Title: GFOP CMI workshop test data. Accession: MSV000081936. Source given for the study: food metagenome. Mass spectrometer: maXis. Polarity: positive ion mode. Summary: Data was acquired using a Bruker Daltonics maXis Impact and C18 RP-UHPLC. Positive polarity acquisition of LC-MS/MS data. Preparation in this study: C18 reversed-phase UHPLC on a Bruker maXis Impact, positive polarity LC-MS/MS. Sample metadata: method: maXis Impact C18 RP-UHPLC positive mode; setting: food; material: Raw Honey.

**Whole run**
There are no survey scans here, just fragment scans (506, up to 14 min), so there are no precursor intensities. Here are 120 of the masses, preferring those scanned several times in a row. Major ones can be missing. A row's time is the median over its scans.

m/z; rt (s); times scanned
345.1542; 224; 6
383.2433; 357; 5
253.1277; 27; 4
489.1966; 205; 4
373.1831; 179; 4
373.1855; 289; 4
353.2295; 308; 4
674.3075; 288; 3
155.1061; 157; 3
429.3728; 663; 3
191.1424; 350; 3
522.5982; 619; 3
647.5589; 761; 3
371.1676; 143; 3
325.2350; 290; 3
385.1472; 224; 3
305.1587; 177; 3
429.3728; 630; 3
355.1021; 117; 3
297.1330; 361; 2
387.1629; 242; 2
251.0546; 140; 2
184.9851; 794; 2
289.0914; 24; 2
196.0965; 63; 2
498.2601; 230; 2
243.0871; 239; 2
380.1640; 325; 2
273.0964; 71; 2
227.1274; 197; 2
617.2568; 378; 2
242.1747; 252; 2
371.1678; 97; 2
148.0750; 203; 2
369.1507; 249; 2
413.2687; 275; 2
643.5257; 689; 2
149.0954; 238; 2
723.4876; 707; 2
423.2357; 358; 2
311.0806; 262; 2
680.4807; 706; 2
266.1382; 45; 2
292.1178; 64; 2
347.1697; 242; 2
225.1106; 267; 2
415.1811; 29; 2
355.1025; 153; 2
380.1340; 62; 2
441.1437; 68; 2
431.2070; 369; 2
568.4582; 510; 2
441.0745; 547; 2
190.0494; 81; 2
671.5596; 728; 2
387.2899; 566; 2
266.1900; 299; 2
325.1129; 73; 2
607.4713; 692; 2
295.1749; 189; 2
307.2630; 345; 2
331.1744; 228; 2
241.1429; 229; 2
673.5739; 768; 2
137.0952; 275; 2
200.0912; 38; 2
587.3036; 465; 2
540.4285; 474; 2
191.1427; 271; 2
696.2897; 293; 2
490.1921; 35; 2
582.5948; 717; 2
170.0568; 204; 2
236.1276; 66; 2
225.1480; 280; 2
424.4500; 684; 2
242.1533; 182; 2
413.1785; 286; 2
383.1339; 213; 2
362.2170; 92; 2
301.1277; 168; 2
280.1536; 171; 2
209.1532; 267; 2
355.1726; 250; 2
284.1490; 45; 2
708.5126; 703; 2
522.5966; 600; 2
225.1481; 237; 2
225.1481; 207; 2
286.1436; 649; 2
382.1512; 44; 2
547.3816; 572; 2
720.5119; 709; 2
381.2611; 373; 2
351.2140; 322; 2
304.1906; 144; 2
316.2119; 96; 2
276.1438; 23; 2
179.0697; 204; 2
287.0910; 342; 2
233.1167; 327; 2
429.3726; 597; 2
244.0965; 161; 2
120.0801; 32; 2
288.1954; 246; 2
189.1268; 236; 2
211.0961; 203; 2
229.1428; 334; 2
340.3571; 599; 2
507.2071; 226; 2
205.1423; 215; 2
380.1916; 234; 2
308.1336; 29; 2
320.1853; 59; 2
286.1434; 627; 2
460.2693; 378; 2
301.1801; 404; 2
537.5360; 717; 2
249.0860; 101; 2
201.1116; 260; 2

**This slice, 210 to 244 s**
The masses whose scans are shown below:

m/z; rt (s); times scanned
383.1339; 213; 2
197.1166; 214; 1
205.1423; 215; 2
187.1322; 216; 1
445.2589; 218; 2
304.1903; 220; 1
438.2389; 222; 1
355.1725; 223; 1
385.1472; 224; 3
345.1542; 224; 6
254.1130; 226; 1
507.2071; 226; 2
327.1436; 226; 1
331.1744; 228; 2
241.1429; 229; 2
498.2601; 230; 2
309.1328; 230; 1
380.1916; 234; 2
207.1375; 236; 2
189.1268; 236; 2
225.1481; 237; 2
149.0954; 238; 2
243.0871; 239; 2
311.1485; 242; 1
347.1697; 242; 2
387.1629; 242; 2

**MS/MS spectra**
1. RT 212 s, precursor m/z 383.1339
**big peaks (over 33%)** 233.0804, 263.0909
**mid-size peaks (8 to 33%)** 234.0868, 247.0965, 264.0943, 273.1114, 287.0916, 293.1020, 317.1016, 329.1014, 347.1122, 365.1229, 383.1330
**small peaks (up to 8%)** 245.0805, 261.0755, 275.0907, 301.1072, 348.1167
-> Likely formula C18H22O9 ([M+H]+, ion C18H23O9+). (p = 0.98).
Possible structures for C18H22O9 [M+H]+ (probability):
- CC(C)c1cc(=O)c2c(O)cc(O)c(C3OC(CO)C(O)C(O)C3O)c2o1, p=0.10
- CC(C)c1cc(=O)c2c(O)c(C3OC(CO)C(O)C(O)C3O)c(O)cc2o1, p=0.04
- not listed, p=0.86
Peak formulas, by exact mass:
- 383.1330: C18H23O9+ precursor
- 365.1229: C18H21O8+ loss of H2O
- 347.1122: C18H19O7+ loss of 2 H2O
- 329.1014: C18H17O6+ loss of 3 H2O
- 317.1016: C17H17O6+
- 301.1072: C17H17O5+
- 293.1020: C15H17O6+ loss of C3H6O3
- 287.0916: C16H15O5+
- 275.0907: C15H15O5+
- 273.1114: C16H17O4+
- 263.0909: C14H15O5+
- 261.0755: C14H13O5+
- 247.0965: C14H15O4+
- 245.0805: C14H13O4+
- 234.0868: C13H14O4+•
- 233.0804: C13H13O4+

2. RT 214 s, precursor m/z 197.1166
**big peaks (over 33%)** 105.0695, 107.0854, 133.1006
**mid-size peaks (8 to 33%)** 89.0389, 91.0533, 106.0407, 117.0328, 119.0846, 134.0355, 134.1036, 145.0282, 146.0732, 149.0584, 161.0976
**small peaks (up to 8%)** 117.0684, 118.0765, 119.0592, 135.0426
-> Tentative: Loliolide (C11H16O3, [M+H]+), C1(=O)C=C2C(C)(C)CC(O)CC2(C)O1, or a close isomer.
Peak formulas, by exact mass:
- 133.1006: C10H13+ loss of CH2O2 + H2O
- 119.0846: C9H11+ loss of C2H6O3
- 117.0684: C9H9+
- 107.0854: C8H11+ loss of C3H6O3
- 105.0695: C8H9+ loss of C3H8O3
- 91.0533: C7H7+

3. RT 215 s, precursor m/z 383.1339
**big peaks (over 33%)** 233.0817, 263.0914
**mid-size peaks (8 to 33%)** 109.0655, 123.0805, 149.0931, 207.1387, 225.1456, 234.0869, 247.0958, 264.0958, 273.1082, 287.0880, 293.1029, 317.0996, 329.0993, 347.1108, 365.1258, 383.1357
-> Likely formula C18H22O9 ([M+H]+, ion C18H23O9+). (p = 0.79).
Possible structures for C18H22O9 [M+H]+ (probability):
- CC(C)c1cc(=O)c2c(O)cc(O)c(C3OC(CO)C(O)C(O)C3O)c2o1, p=0.32
- CC(C)c1cc(=O)c2c(O)c(C3OC(CO)C(O)C(O)C3O)c(O)cc2o1, p=0.09
- not listed, p=0.59
Peak formulas, by exact mass:
- 383.1357: C18H23O9+ precursor
- 347.1108: C18H19O7+ loss of 2 H2O
- 329.0993: C18H17O6+ loss of 3 H2O
- 317.0996: C17H17O6+
- 263.0914: C14H15O5+
- 247.0958: C14H15O4+
- 123.0805: C8H11O+

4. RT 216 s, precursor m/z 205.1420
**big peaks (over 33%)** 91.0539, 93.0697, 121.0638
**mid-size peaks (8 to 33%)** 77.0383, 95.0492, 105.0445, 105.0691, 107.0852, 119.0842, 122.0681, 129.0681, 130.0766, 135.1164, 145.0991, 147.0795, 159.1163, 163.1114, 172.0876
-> Likely formula C10H20O4 ([M+H]+, ion C10H21O4+). This scan alone may not settle the call. (p = 0.89).
Peak formulas, by exact mass:
- 121.0638: C8H9O+
- 119.0842: C9H11+
- 107.0852: C8H11+
- 105.0691: C8H9+
- 95.0492: C6H7O+
- 93.0697: C7H9+
- 91.0539: C7H7+
- 77.0383: C6H5+

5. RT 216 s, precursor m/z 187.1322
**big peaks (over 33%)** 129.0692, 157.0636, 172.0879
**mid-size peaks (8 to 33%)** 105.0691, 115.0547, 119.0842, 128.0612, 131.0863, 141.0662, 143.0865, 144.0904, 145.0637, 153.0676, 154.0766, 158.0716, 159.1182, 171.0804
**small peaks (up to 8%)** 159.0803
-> Tentative composition C10H19O3+. Another ion of the same compound would help confirm this. Much of the strong signal is not assigned to this ion.

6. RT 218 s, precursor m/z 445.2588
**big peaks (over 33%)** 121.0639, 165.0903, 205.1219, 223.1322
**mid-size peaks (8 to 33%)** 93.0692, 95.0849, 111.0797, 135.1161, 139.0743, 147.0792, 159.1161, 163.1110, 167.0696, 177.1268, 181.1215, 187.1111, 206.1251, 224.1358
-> The ion is C26H37O6+. (p = 0.98).
Peak formulas, by exact mass:
- 223.1322: C13H19O3+
- 205.1219: C13H17O2+
- 187.1111: C13H15O+
- 181.1215: C11H17O2+
- 177.1268: C12H17O+
- 167.0696: C9H11O3+
- 165.0903: C10H13O2+
- 163.1110: C11H15O+
- 159.1161: C12H15+
- 147.0792: C10H11O+
- 139.0743: C8H11O2+
- 135.1161: C10H15+
- 121.0639: C8H9O+
- 111.0797: C7H11O+
- 95.0849: C7H11+
- 93.0692: C7H9+

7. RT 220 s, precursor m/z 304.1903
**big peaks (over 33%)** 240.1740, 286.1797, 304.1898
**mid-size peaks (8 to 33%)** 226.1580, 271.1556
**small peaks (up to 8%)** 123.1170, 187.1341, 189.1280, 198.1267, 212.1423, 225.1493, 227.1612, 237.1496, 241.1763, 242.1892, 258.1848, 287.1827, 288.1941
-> The ion is C18H26NO3+. (p = 0.98).
Peak formulas, by exact mass:
- 304.1898: C18H26NO3+ precursor
- 286.1797: C18H24NO2+ loss of H2O
- 271.1556: C17H21NO2+•
- 258.1848: C17H24NO+ loss of CH2O2
- 242.1892: C17H24N+ loss of CH2O3
- 240.1740: C17H22N+ loss of CH2O2 + H2O
- 226.1580: C16H20N+ loss of C2H6O3
- 212.1423: C15H18N+ loss of C3H8O3
- 198.1267: C14H16N+
- 123.1170: C9H15+

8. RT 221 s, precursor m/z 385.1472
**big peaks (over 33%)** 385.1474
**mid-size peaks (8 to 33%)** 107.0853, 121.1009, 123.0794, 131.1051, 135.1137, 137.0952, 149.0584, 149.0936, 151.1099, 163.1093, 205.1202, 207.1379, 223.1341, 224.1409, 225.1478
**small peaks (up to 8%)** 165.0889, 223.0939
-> Likely formula C16H26O9 ([M+Na]+, ion C16H26NaO9+). This scan alone may not settle the call. (p = 0.77).
Peak formulas, by exact mass:
- 385.1474: C16H26NaO9+ precursor
- 225.1478: C13H21O3+
- 224.1409: C13H20O3+•
- 223.0939: C10H16NaO4+
- 207.1379: C13H19O2+
- 163.1093: C9H16NaO+
- 149.0936: C8H14NaO+
- 149.0584: C9H9O2+
- 137.0952: C9H13O+
- 131.1051: C7H15O2+
- 123.0794: C8H11O+
- 121.1009: C9H13+
- 107.0853: C8H11+

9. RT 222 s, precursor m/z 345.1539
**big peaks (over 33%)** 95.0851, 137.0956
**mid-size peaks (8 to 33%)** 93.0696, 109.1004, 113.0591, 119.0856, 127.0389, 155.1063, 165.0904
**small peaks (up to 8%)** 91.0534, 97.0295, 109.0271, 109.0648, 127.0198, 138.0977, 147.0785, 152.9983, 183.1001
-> Likely formula C16H24O8 ([M+H]+, ion C16H25O8+). (p = 0.70).
Peak formulas, by exact mass:
- 183.1001: C10H15O3+
- 165.0904: C10H13O2+
- 155.1063: C9H15O2+
- 137.0956: C9H13O+
- 127.0389: C6H7O3+
- 119.0856: C9H11+
- 113.0591: C6H9O2+
- 109.1004: C8H13+
- 109.0648: C7H9O+
- 109.0271: C6H5O2+
- 95.0851: C7H11+
- 93.0696: C7H9+
- 91.0534: C7H7+

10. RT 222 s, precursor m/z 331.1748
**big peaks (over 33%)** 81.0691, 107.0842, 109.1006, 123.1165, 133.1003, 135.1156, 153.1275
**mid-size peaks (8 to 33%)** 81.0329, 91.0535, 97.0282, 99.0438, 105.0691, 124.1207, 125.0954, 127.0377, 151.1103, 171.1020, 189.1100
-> Tentative composition C16H27O7+. (p = 0.61).
Possible structures for C16H26O7 [M+H]+ (probability):
- CC1=CCCC(C)CCOC2OC(COC1=O)C(O)C(O)C2O (in silico), p=0.07
- Picrocrocin, CC1=C(C=O)C(C)(C)CC(OC2OC(CO)C(O)C(O)C2O)C1, p=0.06
- not listed, p=0.87
Peak formulas, by exact mass:
- 153.1275: C10H17O+
- 151.1103: C10H15O+
- 135.1156: C10H15+
- 133.1003: C10H13+
- 127.0377: C6H7O3+
- 125.0954: C8H13O+
- 123.1165: C9H15+
- 109.1006: C8H13+
- 107.0842: C8H11+
- 105.0691: C8H9+
- 99.0438: C5H7O2+
- 97.0282: C5H5O2+
- 91.0535: C7H7+
- 81.0691: C6H9+
- 81.0329: C5H5O+

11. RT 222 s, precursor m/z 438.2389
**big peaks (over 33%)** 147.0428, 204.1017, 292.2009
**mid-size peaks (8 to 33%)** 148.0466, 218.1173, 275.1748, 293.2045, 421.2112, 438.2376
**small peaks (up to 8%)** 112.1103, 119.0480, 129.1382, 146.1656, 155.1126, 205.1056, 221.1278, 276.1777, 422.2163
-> The ion is C25H32N3O4+. (p = 1.00).
Peak formulas, by exact mass:
- 438.2376: C25H32N3O4+ precursor
- 421.2112: C25H29N2O4+ loss of NH3
- 292.2009: C16H26N3O2+
- 275.1748: C16H23N2O2+
- 218.1173: C13H16NO2+
- 204.1017: C12H14NO2+
- 147.0428: C9H7O2+
- 119.0480: C8H7O+

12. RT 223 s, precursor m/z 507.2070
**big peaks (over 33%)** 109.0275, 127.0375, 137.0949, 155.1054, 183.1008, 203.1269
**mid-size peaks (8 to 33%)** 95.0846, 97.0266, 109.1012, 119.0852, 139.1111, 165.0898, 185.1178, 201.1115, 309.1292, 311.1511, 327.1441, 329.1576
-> Tentative composition C22H35O13+. (p = 0.54).
Peak formulas, by exact mass:
- 329.1576: C16H25O7+
- 327.1441: C16H23O7+
- 203.1269: C10H19O4+
- 201.1115: C10H17O4+
- 183.1008: C10H15O3+
- 165.0898: C10H13O2+
- 155.1054: C9H15O2+
- 139.1111: C9H15O+
- 137.0949: C9H13O+
- 127.0375: C6H7O3+
- 119.0852: C9H11+
- 109.1012: C8H13+
- 109.0275: C6H5O2+
- 95.0846: C7H11+

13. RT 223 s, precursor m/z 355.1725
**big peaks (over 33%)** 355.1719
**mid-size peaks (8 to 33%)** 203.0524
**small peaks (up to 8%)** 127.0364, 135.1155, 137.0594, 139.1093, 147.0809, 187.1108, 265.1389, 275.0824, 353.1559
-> Tentative composition C16H28NaO7+. (p = 0.84).
Peak formulas, by exact mass:
- 355.1719: C16H28NaO7+ precursor
- 265.1389: C13H22NaO4+ loss of C3H6O3
- 203.0524: C6H12NaO6+
- 187.1108: C13H15O+
- 139.1093: C7H16NaO+
- 137.0594: C8H9O2+
- 135.1155: C10H15+
- 127.0364: C4H8NaO3+

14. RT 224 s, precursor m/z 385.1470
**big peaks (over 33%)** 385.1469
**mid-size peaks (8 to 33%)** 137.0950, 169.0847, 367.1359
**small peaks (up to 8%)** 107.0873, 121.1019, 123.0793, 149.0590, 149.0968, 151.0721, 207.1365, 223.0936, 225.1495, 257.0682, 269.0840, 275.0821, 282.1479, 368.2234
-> Likely formula C16H26O9 ([M+Na]+, ion C16H26NaO9+). (p = 0.81).
Peak formulas, by exact mass:
- 385.1469: C16H26NaO9+ precursor
- 367.1359: C16H24NaO8+ loss of H2O
- 269.0840: C9H17O9+
- 223.0936: C10H16NaO4+
- 207.1365: C13H19O2+
- 169.0847: C9H13O3+
- 151.0721: C7H12NaO2+
- 149.0590: C9H9O2+
- 137.0950: C9H13O+
- 123.0793: C8H11O+

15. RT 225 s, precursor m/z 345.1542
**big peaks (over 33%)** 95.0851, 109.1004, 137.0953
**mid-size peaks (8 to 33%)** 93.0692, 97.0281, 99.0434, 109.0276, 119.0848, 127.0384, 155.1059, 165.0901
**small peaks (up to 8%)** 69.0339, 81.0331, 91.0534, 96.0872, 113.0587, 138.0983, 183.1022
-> Likely formula C16H24O8 ([M+H]+, ion C16H25O8+). (p = 0.71).
Peak formulas, by exact mass:
- 165.0901: C10H13O2+
- 155.1059: C9H15O2+
- 137.0953: C9H13O+
- 127.0384: C6H7O3+
- 119.0848: C9H11+
- 113.0587: C6H9O2+
- 109.1004: C8H13+
- 109.0276: C6H5O2+
- 99.0434: C5H7O2+
- 97.0281: C5H5O2+
- 95.0851: C7H11+
- 93.0692: C7H9+
- 91.0534: C7H7+
- 81.0331: C5H5O+
- 69.0339: C4H5O+

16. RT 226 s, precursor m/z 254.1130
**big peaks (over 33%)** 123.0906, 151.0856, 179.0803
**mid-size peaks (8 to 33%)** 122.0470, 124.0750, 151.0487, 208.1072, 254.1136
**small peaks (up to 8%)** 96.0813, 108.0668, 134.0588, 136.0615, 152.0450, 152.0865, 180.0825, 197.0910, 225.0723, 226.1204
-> Likely formula C11H15N3O4 ([M+H]+, ion C11H16N3O4+). (p = 0.96).
Peak formulas, by exact mass:
- 254.1136: C11H16N3O4+ precursor
- 208.1072: C10H14N3O2+ loss of CH2O2
- 197.0910: C9H13N2O3+ loss of C2H3NO
- 179.0803: C9H11N2O2+ loss of C2H5NO2
- 152.0450: C6H6N3O2+
- 151.0856: C8H11N2O+
- 151.0487: C7H7N2O2+
- 134.0588: C8H8NO+
- 124.0750: C7H10NO+
- 123.0906: C7H11N2+
- 122.0470: C6H6N2O+•
- 96.0813: C6H10N+

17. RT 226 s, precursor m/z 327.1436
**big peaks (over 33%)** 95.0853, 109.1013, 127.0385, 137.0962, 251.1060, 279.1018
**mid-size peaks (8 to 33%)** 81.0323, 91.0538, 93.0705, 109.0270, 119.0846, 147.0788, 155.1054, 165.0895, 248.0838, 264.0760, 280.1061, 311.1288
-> Tentative composition C16H23O7+. (p = 0.88).
Peak formulas, by exact mass:
- 165.0895: C10H13O2+
- 155.1054: C9H15O2+
- 147.0788: C10H11O+
- 137.0962: C9H13O+
- 127.0385: C6H7O3+
- 119.0846: C9H11+
- 109.1013: C8H13+
- 109.0270: C6H5O2+
- 95.0853: C7H11+
- 91.0538: C7H7+
- 81.0323: C5H5O+

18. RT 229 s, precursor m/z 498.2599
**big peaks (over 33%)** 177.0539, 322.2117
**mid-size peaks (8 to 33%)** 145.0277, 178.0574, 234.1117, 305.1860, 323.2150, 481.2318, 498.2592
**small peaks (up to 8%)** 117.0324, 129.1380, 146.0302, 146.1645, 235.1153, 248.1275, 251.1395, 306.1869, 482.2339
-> The ion is C27H36N3O6+. (p = 1.00). Class: Phenols.
Peak formulas, by exact mass:
- 498.2592: C27H36N3O6+ precursor
- 481.2318: C27H33N2O6+ loss of NH3
- 322.2117: C17H28N3O3+
- 305.1860: C17H25N2O3+
- 248.1275: C14H18NO3+
- 234.1117: C13H16NO3+
- 177.0539: C10H9O3+
- 146.1645: C7H20N3+
- 145.0277: C9H5O2+

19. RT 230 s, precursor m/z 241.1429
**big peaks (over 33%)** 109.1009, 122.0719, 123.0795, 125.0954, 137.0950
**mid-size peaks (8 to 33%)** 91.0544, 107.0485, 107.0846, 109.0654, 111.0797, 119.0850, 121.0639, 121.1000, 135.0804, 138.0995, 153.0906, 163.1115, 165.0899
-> Likely formula C13H20O4 ([M+H]+, ion C13H21O4+). (p = 0.97).
Peak formulas, by exact mass:
- 165.0899: C10H13O2+ loss of C3H8O2
- 163.1115: C11H15O+ loss of C2H6O3
- 153.0906: C9H13O2+ loss of C4H8O2
- 137.0950: C9H13O+
- 135.0804: C9H11O+
- 125.0954: C8H13O+
- 123.0795: C8H11O+
- 122.0719: C8H10O+•
- 121.1000: C9H13+
- 121.0639: C8H9O+
- 119.0850: C9H11+
- 111.0797: C7H11O+
- 109.1009: C8H13+
- 107.0846: C8H11+
- 107.0485: C7H7O+
- 91.0544: C7H7+

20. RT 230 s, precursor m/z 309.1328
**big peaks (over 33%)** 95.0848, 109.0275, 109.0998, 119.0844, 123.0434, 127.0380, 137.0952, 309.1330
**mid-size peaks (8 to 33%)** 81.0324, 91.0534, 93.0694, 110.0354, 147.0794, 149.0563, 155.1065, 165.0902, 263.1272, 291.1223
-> Likely formula C16H20O6 ([M+H]+, ion C16H21O6+). (p = 0.88).
Peak formulas, by exact mass:
- 309.1330: C16H21O6+ precursor
- 291.1223: C16H19O5+ loss of H2O
- 263.1272: C15H19O4+ loss of CH2O2
- 165.0902: C10H13O2+
- 155.1065: C9H15O2+
- 147.0794: C10H11O+
- 137.0952: C9H13O+
- 127.0380: C6H7O3+
- 123.0434: C7H7O2+
- 119.0844: C9H11+
- 110.0354: C6H6O2+•
- 109.0998: C8H13+
- 109.0275: C6H5O2+
- 95.0848: C7H11+
- 93.0694: C7H9+
- 91.0534: C7H7+
- 81.0324: C5H5O+

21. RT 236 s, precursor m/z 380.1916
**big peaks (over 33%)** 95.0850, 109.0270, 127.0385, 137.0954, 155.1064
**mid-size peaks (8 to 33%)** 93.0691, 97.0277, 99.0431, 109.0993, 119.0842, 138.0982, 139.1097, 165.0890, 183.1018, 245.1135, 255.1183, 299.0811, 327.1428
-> Likely formula C16H26O9 ([M+NH4]+, ion C16H30NO9+). (p = 0.97).
Peak formulas, by exact mass:
- 327.1428: C16H23O7+ loss of 2 H2O + NH3
- 183.1018: C10H15O3+
- 155.1064: C9H15O2+
- 137.0954: C9H13O+
- 127.0385: C6H7O3+
- 119.0842: C9H11+
- 109.0270: C6H5O2+
- 99.0431: C5H7O2+
- 97.0277: C5H5O2+
- 95.0850: C7H11+
- 93.0691: C7H9+

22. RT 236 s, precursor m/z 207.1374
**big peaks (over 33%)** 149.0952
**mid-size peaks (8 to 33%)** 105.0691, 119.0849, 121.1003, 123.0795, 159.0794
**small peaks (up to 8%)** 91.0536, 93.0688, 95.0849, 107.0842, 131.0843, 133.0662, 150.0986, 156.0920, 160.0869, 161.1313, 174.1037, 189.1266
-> The ion is C13H19O2+. (p = 1.00).
Peak formulas, by exact mass:
- 189.1266: C13H17O+ loss of H2O
- 159.0794: C11H11O+
- 149.0952: C10H13O+ loss of C3H6O
- 131.0843: C10H11+ loss of C3H8O2
- 123.0795: C8H11O+ loss of C5H8O
- 121.1003: C9H13+ loss of C4H6O2
- 119.0849: C9H11+ loss of C4H8O2
- 105.0691: C8H9+
- 95.0849: C7H11+
- 93.0688: C7H9+
- 91.0536: C7H7+

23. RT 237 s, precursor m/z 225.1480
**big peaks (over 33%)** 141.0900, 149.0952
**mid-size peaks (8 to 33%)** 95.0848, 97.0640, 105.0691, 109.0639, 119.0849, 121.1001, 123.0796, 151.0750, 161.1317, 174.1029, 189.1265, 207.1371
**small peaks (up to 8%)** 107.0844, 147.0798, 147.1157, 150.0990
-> The ion is C13H21O3+. (p = 1.00).
Peak formulas, by exact mass:
- 207.1371: C13H19O2+ loss of H2O
- 189.1265: C13H17O+ loss of 2 H2O
- 174.1029: C12H14O+•
- 161.1317: C12H17+ loss of CH2O2 + H2O
- 151.0750: C9H11O2+ loss of C4H10O
- 149.0952: C10H13O+ loss of C3H8O2
- 147.1157: C11H15+ loss of C2H6O3
- 147.0798: C10H11O+
- 141.0900: C8H13O2+ loss of C5H8O
- 123.0796: C8H11O+
- 121.1001: C9H13+
- 119.0849: C9H11+
- 109.0639: C7H9O+
- 107.0844: C8H11+
- 105.0691: C8H9+
- 97.0640: C6H9O+
- 95.0848: C7H11+

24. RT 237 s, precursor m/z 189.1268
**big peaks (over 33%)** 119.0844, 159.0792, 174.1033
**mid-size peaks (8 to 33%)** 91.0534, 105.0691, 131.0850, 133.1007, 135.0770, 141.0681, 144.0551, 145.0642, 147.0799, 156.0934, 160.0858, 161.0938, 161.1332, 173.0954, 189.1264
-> The ion is C13H17O+. (p = 0.99).
Peak formulas, by exact mass:
- 189.1264: C13H17O+ precursor
- 174.1033: C12H14O+•
- 173.0954: C12H13O+ loss of CH4
- 159.0792: C11H11O+ loss of C2H6
- 156.0934: C12H12+•
- 147.0799: C10H11O+ loss of C3H6
- 145.0642: C10H9O+ loss of C3H8
- 133.1007: C10H13+ loss of C3H4O
- 131.0850: C10H11+ loss of C3H6O
- 119.0844: C9H11+ loss of C4H6O
- 105.0691: C8H9+ loss of C5H8O
- 91.0534: C7H7+ loss of C6H10O

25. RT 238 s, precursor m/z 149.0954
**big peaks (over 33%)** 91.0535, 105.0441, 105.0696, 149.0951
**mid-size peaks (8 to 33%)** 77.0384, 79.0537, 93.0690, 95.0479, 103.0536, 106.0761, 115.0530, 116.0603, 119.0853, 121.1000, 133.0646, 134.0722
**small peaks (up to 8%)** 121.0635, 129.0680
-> The ion is C10H13O+. (p = 1.00).
Peak formulas, by exact mass:
- 149.0951: C10H13O+ precursor
- 134.0722: C9H10O+•
- 133.0646: C9H9O+ loss of CH4
- 121.1000: C9H13+ loss of CO
- 121.0635: C8H9O+ loss of C2H4
- 119.0853: C9H11+ loss of CH2O
- 115.0530: C9H7+
- 105.0696: C8H9+ loss of C2H4O
- 103.0536: C8H7+ loss of C2H6O
- 95.0479: C6H7O+ loss of C4H6
- 93.0690: C7H9+ loss of C3H4O
- 91.0535: C7H7+ loss of C3H6O
- 79.0537: C6H7+ loss of C4H6O
- 77.0384: C6H5+ loss of C4H8O

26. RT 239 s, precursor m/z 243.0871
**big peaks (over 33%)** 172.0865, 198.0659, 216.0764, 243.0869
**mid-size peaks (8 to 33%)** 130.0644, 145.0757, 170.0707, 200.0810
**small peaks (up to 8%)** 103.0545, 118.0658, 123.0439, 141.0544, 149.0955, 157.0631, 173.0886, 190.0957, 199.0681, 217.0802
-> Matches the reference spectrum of lumichrome. Formula C12H10N4O2, ion [M+H]+, structure Cc1cc2nc3[nH]c(=O)[nH]c(=O)c3nc2cc1C.
Peak formulas, by exact mass:
- 243.0869: C12H11N4O2+ precursor
- 216.0764: C11H10N3O2+ loss of HCN
- 200.0810: C11H10N3O+ loss of HNCO
- 198.0659: C11H8N3O+ loss of CH3NO
- 172.0865: C10H10N3+ loss of C2HNO2
- 170.0707: C10H8N3+ loss of C2H3NO2
- 145.0757: C9H9N2+ loss of C3H2N2O2
- 130.0644: C9H8N+
- 103.0545: C8H7+

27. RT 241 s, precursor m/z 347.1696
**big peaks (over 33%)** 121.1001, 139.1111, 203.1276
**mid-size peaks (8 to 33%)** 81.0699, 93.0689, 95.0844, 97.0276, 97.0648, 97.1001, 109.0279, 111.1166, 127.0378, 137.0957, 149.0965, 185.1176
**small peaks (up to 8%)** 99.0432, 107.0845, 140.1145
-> The ion is C16H27O8+. (p = 0.99).
Peak formulas, by exact mass:
- 203.1276: C10H19O4+
- 139.1111: C9H15O+
- 137.0957: C9H13O+
- 127.0378: C6H7O3+
- 121.1001: C9H13+
- 111.1166: C8H15+
- 109.0279: C6H5O2+
- 107.0845: C8H11+
- 99.0432: C5H7O2+
- 97.1001: C7H13+
- 97.0648: C6H9O+
- 97.0276: C5H5O2+
- 95.0844: C7H11+
- 93.0689: C7H9+
- 81.0699: C6H9+

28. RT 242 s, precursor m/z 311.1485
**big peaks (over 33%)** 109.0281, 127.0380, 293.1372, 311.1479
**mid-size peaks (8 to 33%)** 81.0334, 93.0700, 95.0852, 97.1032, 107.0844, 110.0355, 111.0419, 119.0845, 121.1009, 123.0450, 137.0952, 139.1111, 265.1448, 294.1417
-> Likely formula C16H22O6 ([M+H]+, ion C16H23O6+). (p = 0.81).
Peak formulas, by exact mass:
- 311.1479: C16H23O6+ precursor
- 293.1372: C16H21O5+ loss of H2O
- 139.1111: C9H15O+
- 137.0952: C9H13O+
- 127.0380: C6H7O3+
- 121.1009: C9H13+
- 119.0845: C9H11+
- 110.0355: C6H6O2+•
- 109.0281: C6H5O2+
- 107.0844: C8H11+
- 95.0852: C7H11+
- 93.0700: C7H9+
- 81.0334: C5H5O+

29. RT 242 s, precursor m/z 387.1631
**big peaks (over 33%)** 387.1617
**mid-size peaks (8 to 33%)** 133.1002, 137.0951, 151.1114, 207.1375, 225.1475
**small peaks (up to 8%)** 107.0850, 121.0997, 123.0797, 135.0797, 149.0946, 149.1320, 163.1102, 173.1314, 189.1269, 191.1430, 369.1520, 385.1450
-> Neutral losses: H2O to 369.1520. Candidate ion formulas, none certain: C18H27O9+ 0.58; C16H28NaO9+ 0.22; C22H27O4S+ 0.16. If right, neutral C18H26O9, [M+H]+. If C18H27O9+: fragment formulas: 369.1520 C18H25O8+, 225.1475 C13H21O3+, 207.1375 C13H19O2+, 191.1430 C13H19O+, 189.1269 C13H17O+, 173.1314 C13H17+, 163.1102 C11H15O+, 151.1114 C10H15O+, 149.1320 C11H17+, 149.0946 C10H13O+, 137.0951 C9H13O+, 135.0797 C9H11O+, 133.1002 C10H13+, 123.0797 C8H11O+, 121.0997 C9H13+, 107.0850 C8H11+.

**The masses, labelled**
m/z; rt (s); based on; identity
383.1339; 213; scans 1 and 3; probably C18H22O9 [M+H]+
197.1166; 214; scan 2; tentatively Loliolide or an isomer, C11H16O3 [M+H]+
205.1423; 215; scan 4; probably C10H20O4 [M+H]+
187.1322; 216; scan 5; tentatively C10H19O3+ (the spectrum may be mixed)
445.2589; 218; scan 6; C26H37O6+
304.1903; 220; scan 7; C18H26NO3+
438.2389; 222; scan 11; C25H32N3O4+
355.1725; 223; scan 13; tentatively C16H28NaO7+
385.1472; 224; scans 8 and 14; probably C16H26O9 [M+Na]+
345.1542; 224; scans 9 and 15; probably C16H24O8 [M+H]+
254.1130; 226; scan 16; probably C11H15N3O4 [M+H]+
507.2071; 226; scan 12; tentatively C22H35O13+
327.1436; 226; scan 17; tentatively C16H23O7+
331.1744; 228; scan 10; tentatively C16H27O7+
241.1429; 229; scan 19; probably C13H20O4 [M+H]+
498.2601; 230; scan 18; C27H36N3O6+
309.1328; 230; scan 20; probably C16H20O6 [M+H]+
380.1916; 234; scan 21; probably C16H26O9 [M+NH4]+
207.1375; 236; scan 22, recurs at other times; C13H19O2+ (perhaps background, or a peak's tail)
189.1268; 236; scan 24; C13H17O+
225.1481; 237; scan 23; C13H21O3+
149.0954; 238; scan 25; C10H13O+
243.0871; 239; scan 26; putatively lumichrome, C12H10N4O2 [M+H]+
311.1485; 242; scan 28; probably C16H22O6 [M+H]+
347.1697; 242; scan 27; C16H27O8+
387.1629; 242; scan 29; unassigned